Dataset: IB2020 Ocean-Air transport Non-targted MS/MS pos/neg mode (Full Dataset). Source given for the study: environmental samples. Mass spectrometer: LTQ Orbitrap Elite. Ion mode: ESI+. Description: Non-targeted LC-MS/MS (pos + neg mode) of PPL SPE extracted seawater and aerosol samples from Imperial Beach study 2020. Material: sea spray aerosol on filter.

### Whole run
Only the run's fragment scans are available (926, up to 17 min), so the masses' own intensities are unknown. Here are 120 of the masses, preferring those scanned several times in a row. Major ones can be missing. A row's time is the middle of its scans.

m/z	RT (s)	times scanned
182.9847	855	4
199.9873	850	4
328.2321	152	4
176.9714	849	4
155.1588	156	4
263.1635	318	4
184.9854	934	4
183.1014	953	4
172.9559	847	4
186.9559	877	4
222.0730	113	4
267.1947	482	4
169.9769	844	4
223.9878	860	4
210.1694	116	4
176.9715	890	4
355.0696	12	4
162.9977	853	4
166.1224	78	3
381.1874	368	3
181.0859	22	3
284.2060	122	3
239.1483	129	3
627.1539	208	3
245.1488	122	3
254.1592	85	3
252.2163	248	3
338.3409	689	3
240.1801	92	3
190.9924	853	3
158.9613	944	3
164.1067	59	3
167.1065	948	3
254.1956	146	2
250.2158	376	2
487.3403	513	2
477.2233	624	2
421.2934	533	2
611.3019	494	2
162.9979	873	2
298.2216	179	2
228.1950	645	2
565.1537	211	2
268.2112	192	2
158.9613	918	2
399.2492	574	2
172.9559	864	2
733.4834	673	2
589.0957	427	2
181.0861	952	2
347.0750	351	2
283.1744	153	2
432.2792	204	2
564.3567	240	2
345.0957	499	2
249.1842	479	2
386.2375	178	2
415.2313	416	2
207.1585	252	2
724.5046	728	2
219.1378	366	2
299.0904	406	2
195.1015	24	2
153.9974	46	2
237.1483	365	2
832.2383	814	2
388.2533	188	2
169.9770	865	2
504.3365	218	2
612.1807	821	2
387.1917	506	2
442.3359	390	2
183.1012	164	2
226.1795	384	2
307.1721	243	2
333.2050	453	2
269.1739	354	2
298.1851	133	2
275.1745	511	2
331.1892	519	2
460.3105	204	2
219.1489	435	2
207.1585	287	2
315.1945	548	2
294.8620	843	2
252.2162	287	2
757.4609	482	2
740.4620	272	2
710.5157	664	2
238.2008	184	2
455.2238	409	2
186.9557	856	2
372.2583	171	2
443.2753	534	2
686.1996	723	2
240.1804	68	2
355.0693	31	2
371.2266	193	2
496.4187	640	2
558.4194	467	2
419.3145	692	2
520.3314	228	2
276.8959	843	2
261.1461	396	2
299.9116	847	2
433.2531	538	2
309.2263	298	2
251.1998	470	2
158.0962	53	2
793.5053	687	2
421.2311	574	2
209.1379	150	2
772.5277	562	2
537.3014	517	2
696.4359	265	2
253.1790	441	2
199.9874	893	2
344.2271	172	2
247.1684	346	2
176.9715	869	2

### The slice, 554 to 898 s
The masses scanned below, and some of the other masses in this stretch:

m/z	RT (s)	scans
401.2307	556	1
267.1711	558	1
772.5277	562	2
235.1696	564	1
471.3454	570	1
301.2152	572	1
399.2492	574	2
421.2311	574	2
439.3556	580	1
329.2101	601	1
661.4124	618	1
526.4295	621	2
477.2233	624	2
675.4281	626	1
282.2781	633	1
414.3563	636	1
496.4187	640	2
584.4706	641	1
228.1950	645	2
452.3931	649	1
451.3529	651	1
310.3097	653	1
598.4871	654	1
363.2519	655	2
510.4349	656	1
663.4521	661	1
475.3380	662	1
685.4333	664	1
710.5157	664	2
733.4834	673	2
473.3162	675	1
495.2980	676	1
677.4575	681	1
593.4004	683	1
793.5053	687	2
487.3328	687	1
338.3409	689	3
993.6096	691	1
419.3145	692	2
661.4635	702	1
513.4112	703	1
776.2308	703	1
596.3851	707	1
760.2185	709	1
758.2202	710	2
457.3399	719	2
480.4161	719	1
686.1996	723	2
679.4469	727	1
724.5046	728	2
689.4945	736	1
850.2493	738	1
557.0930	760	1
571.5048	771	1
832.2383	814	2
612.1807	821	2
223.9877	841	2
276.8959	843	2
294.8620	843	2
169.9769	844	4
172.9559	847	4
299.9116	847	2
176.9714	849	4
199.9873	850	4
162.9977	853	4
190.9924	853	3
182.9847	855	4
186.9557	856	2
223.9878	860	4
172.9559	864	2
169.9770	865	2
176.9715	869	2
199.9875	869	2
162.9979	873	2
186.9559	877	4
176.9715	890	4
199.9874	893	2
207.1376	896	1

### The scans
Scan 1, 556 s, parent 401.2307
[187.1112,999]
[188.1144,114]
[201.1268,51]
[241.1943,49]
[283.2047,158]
C24H33O5+; most likely C24H32O5 as [M+H]+. No structure assigned. Confidence 0.98. Class: Prenol lipids.
Possible structures for C24H32O5 [M+H]+ (probability): 44% Abiesadine q, CC(C)c1ccc2c(c1)C(=O)CC1C(C)(COC(=O)CCC(=O)O)CCCC21C; 4% COC(=O)CC(=O)OCC1(C)CCCC2(C)c3ccc(C(C)C)cc3C(=O)CC12 (in silico); 52% something else
Peaks: m/z 187.1112 C13H15O+; m/z 201.1268 C14H17O+; m/z 241.1943 C18H25+; m/z 283.2047 C20H27O+

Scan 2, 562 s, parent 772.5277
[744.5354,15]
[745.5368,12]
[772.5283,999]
C39H71N7NaO7+; most likely C39H71N7O7 as [M+Na]+. No structure assigned. Confidence 0.92. Class: Carboxylic acids and derivatives. This ion alone may not settle the call.
Peaks: m/z 744.5354 C38H71N7NaO6+ loss of CO; m/z 772.5283 precursor

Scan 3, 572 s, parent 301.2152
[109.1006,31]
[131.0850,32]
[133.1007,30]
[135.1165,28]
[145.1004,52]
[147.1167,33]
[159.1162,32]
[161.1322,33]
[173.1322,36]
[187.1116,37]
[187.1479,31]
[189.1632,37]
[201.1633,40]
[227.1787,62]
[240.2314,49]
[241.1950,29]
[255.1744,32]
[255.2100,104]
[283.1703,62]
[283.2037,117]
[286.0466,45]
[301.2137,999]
Composition C20H29O2+; not identified further. Confidence 1.00.
Peaks: m/z 109.1006 C8H13+; m/z 131.0850 C10H11+; m/z 133.1007 C10H13+; m/z 135.1165 C10H15+; m/z 145.1004 C11H13+; m/z 147.1167 C11H15+; m/z 159.1162 C12H15+; m/z 161.1322 C12H17+; m/z 173.1322 C13H17+; m/z 187.1116 C13H15O+; m/z 187.1479 C14H19+; m/z 189.1632 C14H21+; m/z 201.1633 C15H21+; m/z 227.1787 C17H23+ loss of C3H6O2; m/z 241.1950 C18H25+ loss of C2H4O2; m/z 255.1744 C18H23O+ loss of C2H6O; m/z 255.2100 C19H27+ loss of CH2O2; m/z 283.2037 C20H27O+ loss of H2O; m/z 301.2137 precursor

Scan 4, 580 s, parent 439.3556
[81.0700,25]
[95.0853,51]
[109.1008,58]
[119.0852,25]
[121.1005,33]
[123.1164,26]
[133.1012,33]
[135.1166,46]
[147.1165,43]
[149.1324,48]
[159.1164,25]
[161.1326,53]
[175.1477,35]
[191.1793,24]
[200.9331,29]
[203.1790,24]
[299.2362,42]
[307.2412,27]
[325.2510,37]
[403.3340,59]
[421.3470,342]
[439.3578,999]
Composition C30H47O2+; not identified further. Confidence 1.00.
Peaks: m/z 81.0700 C6H9+; m/z 95.0853 C7H11+; m/z 109.1008 C8H13+; m/z 119.0852 C9H11+; m/z 121.1005 C9H13+; m/z 123.1164 C9H15+; m/z 133.1012 C10H13+; m/z 135.1166 C10H15+; m/z 147.1165 C11H15+; m/z 149.1324 C11H17+; m/z 159.1164 C12H15+; m/z 161.1326 C12H17+; m/z 175.1477 C13H19+; m/z 191.1793 C14H23+; m/z 203.1790 C15H23+; m/z 299.2362 C21H31O+; m/z 307.2412 C23H31+; m/z 325.2510 C23H33O+; m/z 403.3340 C30H43+ loss of 2 H2O; m/z 439.3578 precursor

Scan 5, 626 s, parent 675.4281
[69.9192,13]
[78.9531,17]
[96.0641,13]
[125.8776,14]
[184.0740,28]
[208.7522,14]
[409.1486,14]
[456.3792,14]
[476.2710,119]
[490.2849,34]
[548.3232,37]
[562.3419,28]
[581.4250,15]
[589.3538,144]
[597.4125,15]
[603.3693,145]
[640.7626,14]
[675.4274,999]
C34H60N4NaO8+; most likely C34H60N4O8 as [M+Na]+. No structure assigned. Confidence 0.90. Class: Peptidomimetics. A better scan would help confirm this.
Possible structures for C34H60N4O8 [M+Na]+ (probability): 5% CC(C)CC1NC(=O)C(C(C)C)NC(=O)C(C(C)C)OC(=O)C(CC(C)C)N(C)C(=O)C(C(C)C)NC(=O)C(CC(C)C)OC1=O; 4% Sporidesmolide II, CCC(C)C1N=C(O)C(C(C)C)OC(=O)C(CC(C)C)N(C)C(=O)C(C(C)C)N=C(O)C(C(C)C)OC(=O)C(CC(C)C)N=C1O; 3% CC(C)CC1C(=O)OC(C(C)C)C(=O)NC(C(C)C)C(=O)N(C)C(CC(C)C)C(=O)OC(C(C)C)C(=O)NC(C(C)C)C(=O)N1C (in silico); 3% CCC(C)C1C(=O)OC(C(C)C)C(=O)NC(C(C)C)C(=O)N(C)C(CC(C)C)C(=O)OC(C(C)C)C(=O)NC(C(C)C)C(=O)N1C (in silico); 85% something else
Peaks: m/z 476.2710 C23H39N3NaO6+; m/z 581.4250 C31H57N4O6+ loss of C3H3NaO2; m/z 589.3538 C29H50N4NaO7+ loss of C5H10O; m/z 603.3693 C30H52N4NaO7+ loss of C4H8O; m/z 675.4274 precursor

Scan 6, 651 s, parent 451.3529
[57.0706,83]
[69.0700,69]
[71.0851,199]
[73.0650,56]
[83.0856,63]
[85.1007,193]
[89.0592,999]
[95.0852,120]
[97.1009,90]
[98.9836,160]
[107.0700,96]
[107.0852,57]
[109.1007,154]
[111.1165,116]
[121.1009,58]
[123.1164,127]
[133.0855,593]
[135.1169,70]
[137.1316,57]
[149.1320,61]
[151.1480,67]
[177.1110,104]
Small ions: 151.1480 C11H19+, 149.1320 C11H17+, 137.1316 C10H17+, 135.1169 C10H15+, 133.0855 C6H13O3+, 123.1164 C9H15+, 121.1009 C9H13+, 111.1165 C8H15+, 109.1007 C8H13+, 107.0852 C8H11+, 107.0700 C4H11O3+, 97.1009 C7H13+, 95.0852 C7H11+, 89.0592 C4H9O2+, 85.1007 C6H13+, 83.0856 C6H11+, 73.0650 C4H9O+, 71.0851 C5H11+, 69.0700 C5H9+. Tentative formulas, best first: C24H52O5P+ 0.11.

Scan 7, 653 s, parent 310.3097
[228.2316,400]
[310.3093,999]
C20H40NO+; most likely C20H39NO as [M+H]+. No structure assigned. Confidence 0.89.
Possible structures for C20H39NO [M+H]+ (probability): 42% N-cyclohexyltetradecanamide, CCCCCCCCCCCCCC(=O)NC1CCCCC1; 4% CN(CCCOC1CCC(C(C)(C)C)CC1)C1CCCCC1; 4% N-hex-4-enyltetradecanamide, CC=CCCCNC(=O)CCCCCCCCCCCCC; 3% CCC(C)(C)C1CCC(OCCN(C)C2CCCCC2)CC1; 47% something else
Peaks: m/z 228.2316 C14H30NO+ loss of C6H10; m/z 310.3093 precursor

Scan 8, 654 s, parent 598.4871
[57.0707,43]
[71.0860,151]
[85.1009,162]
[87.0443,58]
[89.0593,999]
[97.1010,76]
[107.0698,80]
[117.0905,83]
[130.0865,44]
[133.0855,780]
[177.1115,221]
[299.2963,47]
[M+NH4]+ of C31H64O9; a weak lead is CCCCCCCCCCCCCCCOCCOCCOCCOCCOCCOCCOCCOCCO or something close to it. Confidence 0.67. Class: Organooxygen compounds.
Peaks: m/z 57.0707 C4H9+; m/z 71.0860 C5H11+; m/z 85.1009 C6H13+; m/z 87.0443 C4H7O2+; m/z 97.1010 C7H13+; m/z 107.0698 C4H11O3+; m/z 117.0905 C6H13O2+

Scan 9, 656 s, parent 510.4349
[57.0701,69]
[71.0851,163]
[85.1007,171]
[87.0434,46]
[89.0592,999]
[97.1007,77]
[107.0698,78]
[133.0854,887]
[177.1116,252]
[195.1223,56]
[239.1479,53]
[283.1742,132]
[M+NH4]+ of C27H56O7; a weak lead is CCCCCCCCCCCCCCCOCCOCCOCCOCCOCCOCCO or something close to it. Confidence 0.62. Class: Organooxygen compounds.
Peaks: m/z 57.0701 C4H9+; m/z 71.0851 C5H11+; m/z 85.1007 C6H13+; m/z 87.0434 C4H7O2+; m/z 97.1007 C7H13+; m/z 107.0698 C4H11O3+; m/z 195.1223 C8H19O5+; m/z 239.1479 C10H23O6+; m/z 283.1742 C12H27O7+

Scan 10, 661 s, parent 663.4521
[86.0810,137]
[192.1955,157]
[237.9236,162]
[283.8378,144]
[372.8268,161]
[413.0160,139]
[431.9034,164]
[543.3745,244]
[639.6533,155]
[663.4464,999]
Composition C42H64O4P+; not identified further. A better scan would help confirm this.

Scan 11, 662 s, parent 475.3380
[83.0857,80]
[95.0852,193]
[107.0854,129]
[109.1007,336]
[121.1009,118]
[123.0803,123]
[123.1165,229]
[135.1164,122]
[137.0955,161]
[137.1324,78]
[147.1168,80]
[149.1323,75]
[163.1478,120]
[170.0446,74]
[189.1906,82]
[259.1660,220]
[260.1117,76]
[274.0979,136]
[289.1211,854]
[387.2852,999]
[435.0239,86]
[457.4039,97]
Small ions: 163.1478 C12H19+, 149.1323 C11H17+, 147.1168 C11H15+, 137.1324 C10H17+, 137.0955 C9H13O+, 135.1164 C10H15+, 123.1165 C9H15+, 123.0803 C8H11O+, 121.1009 C9H13+, 109.1007 C8H13+, 107.0854 C8H11+, 95.0852 C7H11+, 83.0857 C6H11+.

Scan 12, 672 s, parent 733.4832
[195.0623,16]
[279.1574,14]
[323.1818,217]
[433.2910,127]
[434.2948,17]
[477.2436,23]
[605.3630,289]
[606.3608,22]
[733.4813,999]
C40H70NaO10+; most likely C40H70O10 as [M+Na]+. No structure assigned. Confidence 0.89.
Peaks: m/z 195.0623 C8H12NaO4+; m/z 279.1574 C16H23O4+; m/z 323.1818 C16H28NaO5+; m/z 433.2910 C24H42NaO5+; m/z 477.2436 C24H38NaO8+; m/z 605.3630 C32H54NaO9+; m/z 733.4813 precursor

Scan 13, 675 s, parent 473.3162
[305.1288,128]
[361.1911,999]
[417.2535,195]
Best ion formula, uncertain: C29H46O3P+. Confidence 0.72. Class: Benzene and substituted derivatives.
Peaks: m/z 305.1288 C17H22O3P+; m/z 361.1911 C21H30O3P+; m/z 417.2535 C25H38O3P+ loss of C4H8

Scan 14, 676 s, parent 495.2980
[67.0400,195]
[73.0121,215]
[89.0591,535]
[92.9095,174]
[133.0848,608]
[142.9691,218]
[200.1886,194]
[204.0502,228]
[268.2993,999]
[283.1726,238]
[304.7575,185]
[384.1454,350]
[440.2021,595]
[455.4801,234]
Best ion formula, uncertain: C29H45NaO3P+. This ion alone may not settle the call.

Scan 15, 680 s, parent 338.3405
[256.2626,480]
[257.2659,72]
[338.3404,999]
Likely N-cyclohexylhexadecanamide, CCCCCCCCCCCCCCCC(=O)NC1CCCCC1 or a close isomer (C22H43NO, [M+H]+). Confidence 0.75. Class: Fatty Acyls.
Peaks: m/z 256.2626 C16H34NO+ loss of C6H10; m/z 338.3404 precursor

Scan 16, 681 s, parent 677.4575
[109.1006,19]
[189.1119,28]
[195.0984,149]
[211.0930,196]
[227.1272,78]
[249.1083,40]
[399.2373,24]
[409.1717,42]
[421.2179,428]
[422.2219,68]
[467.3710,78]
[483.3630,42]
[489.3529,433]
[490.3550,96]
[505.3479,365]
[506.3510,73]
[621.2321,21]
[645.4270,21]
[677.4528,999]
Unassigned.

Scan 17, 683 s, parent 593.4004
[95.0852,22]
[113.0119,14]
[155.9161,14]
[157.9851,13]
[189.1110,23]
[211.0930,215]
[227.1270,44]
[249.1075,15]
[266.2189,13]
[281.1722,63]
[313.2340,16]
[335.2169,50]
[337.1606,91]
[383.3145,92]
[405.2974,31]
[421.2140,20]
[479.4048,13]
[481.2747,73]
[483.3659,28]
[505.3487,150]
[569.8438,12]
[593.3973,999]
Best ion formula, uncertain: C32H58NaO8+.
Peaks: m/z 95.0852 C7H11+; m/z 189.1110 C9H17O4+; m/z 211.0930 C9H16NaO4+; m/z 227.1270 C12H19O4+; m/z 281.1722 C14H26NaO4+; m/z 313.2340 C16H34NaO4+; m/z 337.1606 C16H26NaO6+; m/z 383.3145 C23H43O4+; m/z 479.4048 C28H56NaO4+; m/z 481.2747 C24H42NaO8+; m/z 483.3659 C28H51O6+; m/z 505.3487 C28H50NaO6+ loss of C4H8O2; m/z 593.3973 precursor

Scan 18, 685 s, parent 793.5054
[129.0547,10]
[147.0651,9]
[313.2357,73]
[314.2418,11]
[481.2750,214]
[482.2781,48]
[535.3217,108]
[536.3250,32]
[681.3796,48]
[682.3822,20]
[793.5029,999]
Best ion formula, uncertain: C42H74NaO12+. Confidence 0.58.
Possible structures for C42H74O12 [M+Na]+ (probability): 11% CCCCC(CC)COC(=O)CCCCC(=O)OCC(C)COC(=O)CCCCC(=O)OCC(C)COC(=O)CCCCC(=O)OCC(CC)CCCC (in silico); 89% something else
Peaks: m/z 129.0547 C6H9O3+; m/z 147.0651 C6H11O4+; m/z 313.2357 C18H33O4+; m/z 481.2750 C24H42NaO8+; m/z 535.3217 C28H48NaO8+; m/z 681.3796 C34H58NaO12+; m/z 793.5029 precursor

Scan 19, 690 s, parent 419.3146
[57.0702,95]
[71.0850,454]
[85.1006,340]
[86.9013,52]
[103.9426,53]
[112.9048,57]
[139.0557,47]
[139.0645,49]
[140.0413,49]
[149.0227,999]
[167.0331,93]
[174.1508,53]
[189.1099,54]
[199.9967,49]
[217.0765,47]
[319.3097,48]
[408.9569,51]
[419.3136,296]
Tentative formulas, best first: C26H43O4+ 0.86. Top candidate: [M+H]+ of C26H42O4. If C26H43O4+: fragment formulas: 167.0331 C8H7O4+, 149.0227 C8H5O3+, 85.1006 C6H13+, 71.0850 C5H11+, 57.0702 C4H9+. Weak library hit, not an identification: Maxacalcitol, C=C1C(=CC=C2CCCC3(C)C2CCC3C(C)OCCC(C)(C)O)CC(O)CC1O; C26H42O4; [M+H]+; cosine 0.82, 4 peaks.

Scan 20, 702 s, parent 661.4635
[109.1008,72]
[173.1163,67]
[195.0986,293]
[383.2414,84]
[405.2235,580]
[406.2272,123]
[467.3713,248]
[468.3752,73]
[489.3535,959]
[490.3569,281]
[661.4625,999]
Best ion formula, uncertain: C37H66NaO8+.
Peaks: m/z 109.1008 C8H13+; m/z 173.1163 C9H17O3+; m/z 195.0986 C9H16NaO3+; m/z 383.2414 C21H35O6+; m/z 405.2235 C21H34NaO6+; m/z 467.3713 C28H51O5+; m/z 489.3535 C28H50NaO5+; m/z 661.4625 precursor

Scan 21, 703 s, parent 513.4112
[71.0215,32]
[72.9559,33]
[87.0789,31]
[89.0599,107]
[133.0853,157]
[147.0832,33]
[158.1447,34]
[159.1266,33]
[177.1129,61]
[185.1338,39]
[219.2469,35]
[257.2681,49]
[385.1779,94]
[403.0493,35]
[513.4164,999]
Small ions: 133.0853 C6H13O3+, 89.0599 C4H9O2+.

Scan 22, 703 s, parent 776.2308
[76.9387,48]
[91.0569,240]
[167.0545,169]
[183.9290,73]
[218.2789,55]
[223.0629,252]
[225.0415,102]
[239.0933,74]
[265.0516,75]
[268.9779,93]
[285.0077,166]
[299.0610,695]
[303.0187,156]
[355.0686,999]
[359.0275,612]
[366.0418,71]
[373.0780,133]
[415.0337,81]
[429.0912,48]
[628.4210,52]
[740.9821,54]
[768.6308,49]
Likely siloxane background ion. Confidence 0.95.

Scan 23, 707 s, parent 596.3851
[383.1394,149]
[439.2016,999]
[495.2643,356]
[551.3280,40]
Tentative formulas, best first: C36H55NO4P+ 0.08.

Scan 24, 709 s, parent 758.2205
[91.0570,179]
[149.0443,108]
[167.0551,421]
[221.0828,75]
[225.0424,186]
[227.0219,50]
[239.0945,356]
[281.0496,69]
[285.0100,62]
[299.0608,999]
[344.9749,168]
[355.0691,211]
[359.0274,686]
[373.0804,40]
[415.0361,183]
Likely siloxane background ion. Confidence 0.95.

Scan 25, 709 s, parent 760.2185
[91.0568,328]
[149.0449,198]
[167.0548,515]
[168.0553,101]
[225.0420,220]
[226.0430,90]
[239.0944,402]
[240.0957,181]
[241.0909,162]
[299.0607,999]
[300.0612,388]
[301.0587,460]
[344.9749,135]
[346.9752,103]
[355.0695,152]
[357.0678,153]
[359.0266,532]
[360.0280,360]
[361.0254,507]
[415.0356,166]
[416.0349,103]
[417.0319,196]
Likely siloxane background ion. Confidence 0.95.

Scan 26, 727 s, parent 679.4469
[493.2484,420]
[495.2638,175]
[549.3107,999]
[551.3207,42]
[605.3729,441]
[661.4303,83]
Tentative formulas, best first: C42H64O5P+ 0.25.

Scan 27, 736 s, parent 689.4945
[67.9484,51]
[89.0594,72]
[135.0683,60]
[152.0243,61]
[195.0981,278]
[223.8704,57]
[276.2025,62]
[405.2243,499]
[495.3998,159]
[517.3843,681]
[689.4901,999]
Best ion formula, uncertain: C39H70NaO8+.
Peaks: m/z 195.0981 C9H16NaO3+; m/z 405.2243 C21H34NaO6+; m/z 495.3998 C28H56NaO5+; m/z 517.3843 C30H54NaO5+; m/z 689.4901 precursor

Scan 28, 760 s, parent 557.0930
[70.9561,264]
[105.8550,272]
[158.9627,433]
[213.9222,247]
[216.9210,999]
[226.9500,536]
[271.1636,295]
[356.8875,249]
Likely inorganic or metal-containing ion. Confidence 0.65.

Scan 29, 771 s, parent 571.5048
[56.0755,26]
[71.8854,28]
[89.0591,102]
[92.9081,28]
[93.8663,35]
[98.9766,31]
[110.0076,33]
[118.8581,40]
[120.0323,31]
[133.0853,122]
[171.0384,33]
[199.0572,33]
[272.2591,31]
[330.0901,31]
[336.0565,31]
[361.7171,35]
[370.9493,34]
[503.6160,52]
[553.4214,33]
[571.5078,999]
Small ions: 133.0853 C6H13O3+, 89.0591 C4H9O2+.

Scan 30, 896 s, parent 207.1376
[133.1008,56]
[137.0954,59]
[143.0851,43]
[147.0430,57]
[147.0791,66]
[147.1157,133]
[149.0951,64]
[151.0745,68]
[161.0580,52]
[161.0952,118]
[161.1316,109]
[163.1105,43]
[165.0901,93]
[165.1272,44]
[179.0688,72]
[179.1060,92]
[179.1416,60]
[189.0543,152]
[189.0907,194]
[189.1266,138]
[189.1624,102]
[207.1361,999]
Composition C13H19O2+; not identified further. Confidence 1.00.
Peaks: m/z 133.1008 C10H13+ loss of C3H6O2; m/z 137.0954 C9H13O+ loss of C4H6O; m/z 143.0851 C11H11+; m/z 147.0791 C10H11O+ loss of C3H8O; m/z 147.1157 C11H15+ loss of C2H4O2; m/z 149.0951 C10H13O+ loss of C3H6O; m/z 151.0745 C9H11O2+ loss of C4H8; m/z 161.0952 C11H13O+ loss of C2H6O; m/z 161.1316 C12H17+ loss of CH2O2; m/z 163.1105 C11H15O+ loss of C2H4O; m/z 165.0901 C10H13O2+ loss of C3H6; m/z 165.1272 C11H17O+ loss of C2H2O; m/z 179.1060 C11H15O2+ loss of C2H4; m/z 179.1416 C12H19O+ loss of CO; m/z 189.1266 C13H17O+ loss of H2O; m/z 207.1361 precursor

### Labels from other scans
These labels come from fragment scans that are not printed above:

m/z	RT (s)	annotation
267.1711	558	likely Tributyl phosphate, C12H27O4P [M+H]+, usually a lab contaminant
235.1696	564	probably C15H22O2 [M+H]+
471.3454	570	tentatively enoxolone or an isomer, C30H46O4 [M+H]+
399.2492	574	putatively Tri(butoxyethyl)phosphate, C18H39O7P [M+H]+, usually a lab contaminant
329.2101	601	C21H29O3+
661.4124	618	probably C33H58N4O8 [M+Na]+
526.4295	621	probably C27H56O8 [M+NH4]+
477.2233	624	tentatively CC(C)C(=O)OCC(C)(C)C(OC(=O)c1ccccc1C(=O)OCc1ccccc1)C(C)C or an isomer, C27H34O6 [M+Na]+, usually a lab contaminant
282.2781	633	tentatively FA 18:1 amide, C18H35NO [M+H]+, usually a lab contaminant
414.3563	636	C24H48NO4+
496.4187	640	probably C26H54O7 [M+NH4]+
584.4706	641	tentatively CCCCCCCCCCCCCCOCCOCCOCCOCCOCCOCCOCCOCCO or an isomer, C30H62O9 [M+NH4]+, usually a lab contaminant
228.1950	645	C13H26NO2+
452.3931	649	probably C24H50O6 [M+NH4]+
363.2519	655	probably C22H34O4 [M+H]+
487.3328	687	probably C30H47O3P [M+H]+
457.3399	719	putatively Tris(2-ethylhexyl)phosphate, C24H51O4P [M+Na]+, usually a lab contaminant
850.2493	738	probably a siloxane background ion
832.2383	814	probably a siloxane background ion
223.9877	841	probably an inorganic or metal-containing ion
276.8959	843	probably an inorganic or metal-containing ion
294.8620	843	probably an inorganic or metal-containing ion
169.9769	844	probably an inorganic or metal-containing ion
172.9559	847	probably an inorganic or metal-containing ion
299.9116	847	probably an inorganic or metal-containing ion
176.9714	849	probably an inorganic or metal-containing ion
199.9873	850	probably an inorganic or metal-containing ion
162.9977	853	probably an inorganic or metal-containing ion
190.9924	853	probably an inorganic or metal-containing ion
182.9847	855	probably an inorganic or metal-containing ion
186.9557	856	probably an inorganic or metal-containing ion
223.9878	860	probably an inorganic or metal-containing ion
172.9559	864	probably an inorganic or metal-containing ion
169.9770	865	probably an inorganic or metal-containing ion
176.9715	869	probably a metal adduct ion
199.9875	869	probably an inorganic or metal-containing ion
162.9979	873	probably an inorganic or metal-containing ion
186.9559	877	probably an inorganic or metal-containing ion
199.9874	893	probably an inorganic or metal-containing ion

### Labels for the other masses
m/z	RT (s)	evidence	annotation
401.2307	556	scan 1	probably C24H32O5 [M+H]+
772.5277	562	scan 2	probably C39H71N7O7 [M+Na]+
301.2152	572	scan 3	C20H29O2+
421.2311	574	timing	probably [M+Na]+ of the molecule that gives 399.2492 (putatively Tri(butoxyethyl)phosphate), usually a lab contaminant
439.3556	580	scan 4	C30H47O2+
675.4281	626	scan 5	probably C34H60N4O8 [M+Na]+
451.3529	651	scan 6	unassigned
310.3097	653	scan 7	probably C20H39NO [M+H]+
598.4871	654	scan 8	tentatively CCCCCCCCCCCCCCCOCCOCCOCCOCCOCCOCCOCCOCCO or an isomer, C31H64O9 [M+NH4]+, usually a lab contaminant
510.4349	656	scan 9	tentatively CCCCCCCCCCCCCCCOCCOCCOCCOCCOCCOCCO or an isomer, C27H56O7 [M+NH4]+, usually a lab contaminant
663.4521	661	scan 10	probably C42H64O4P+
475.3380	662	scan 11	unassigned
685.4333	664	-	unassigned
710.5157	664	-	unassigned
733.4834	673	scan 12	probably C40H70O10 [M+Na]+
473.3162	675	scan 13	tentatively C29H46O3P+
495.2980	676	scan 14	tentatively C29H45NaO3P+
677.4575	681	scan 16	unassigned
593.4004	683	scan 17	tentatively C32H58NaO8+
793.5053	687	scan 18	tentatively C42H74NaO12+
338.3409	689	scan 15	likely N-cyclohexylhexadecanamide or an isomer, C22H43NO [M+H]+, usually a lab contaminant
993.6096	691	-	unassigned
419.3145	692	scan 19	unassigned
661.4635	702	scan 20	tentatively C37H66NaO8+
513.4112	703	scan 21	unassigned
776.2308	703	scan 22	probably a siloxane background ion
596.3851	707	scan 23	unassigned
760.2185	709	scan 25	probably a siloxane background ion
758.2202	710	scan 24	probably a siloxane background ion
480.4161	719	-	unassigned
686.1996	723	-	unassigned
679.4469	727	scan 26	unassigned
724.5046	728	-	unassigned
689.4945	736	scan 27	tentatively C39H70NaO8+
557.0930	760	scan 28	probably an inorganic or metal-containing ion
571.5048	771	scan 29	unassigned
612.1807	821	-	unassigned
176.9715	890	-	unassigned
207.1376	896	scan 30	C13H19O2+

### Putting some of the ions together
- At 574 s, 2 masses probably come from one molecule, putatively Tri(butoxyethyl)phosphate (C18H39O7P), usually a lab contaminant: 399.2492 [M+H]+ and 421.2311 [M+Na]+.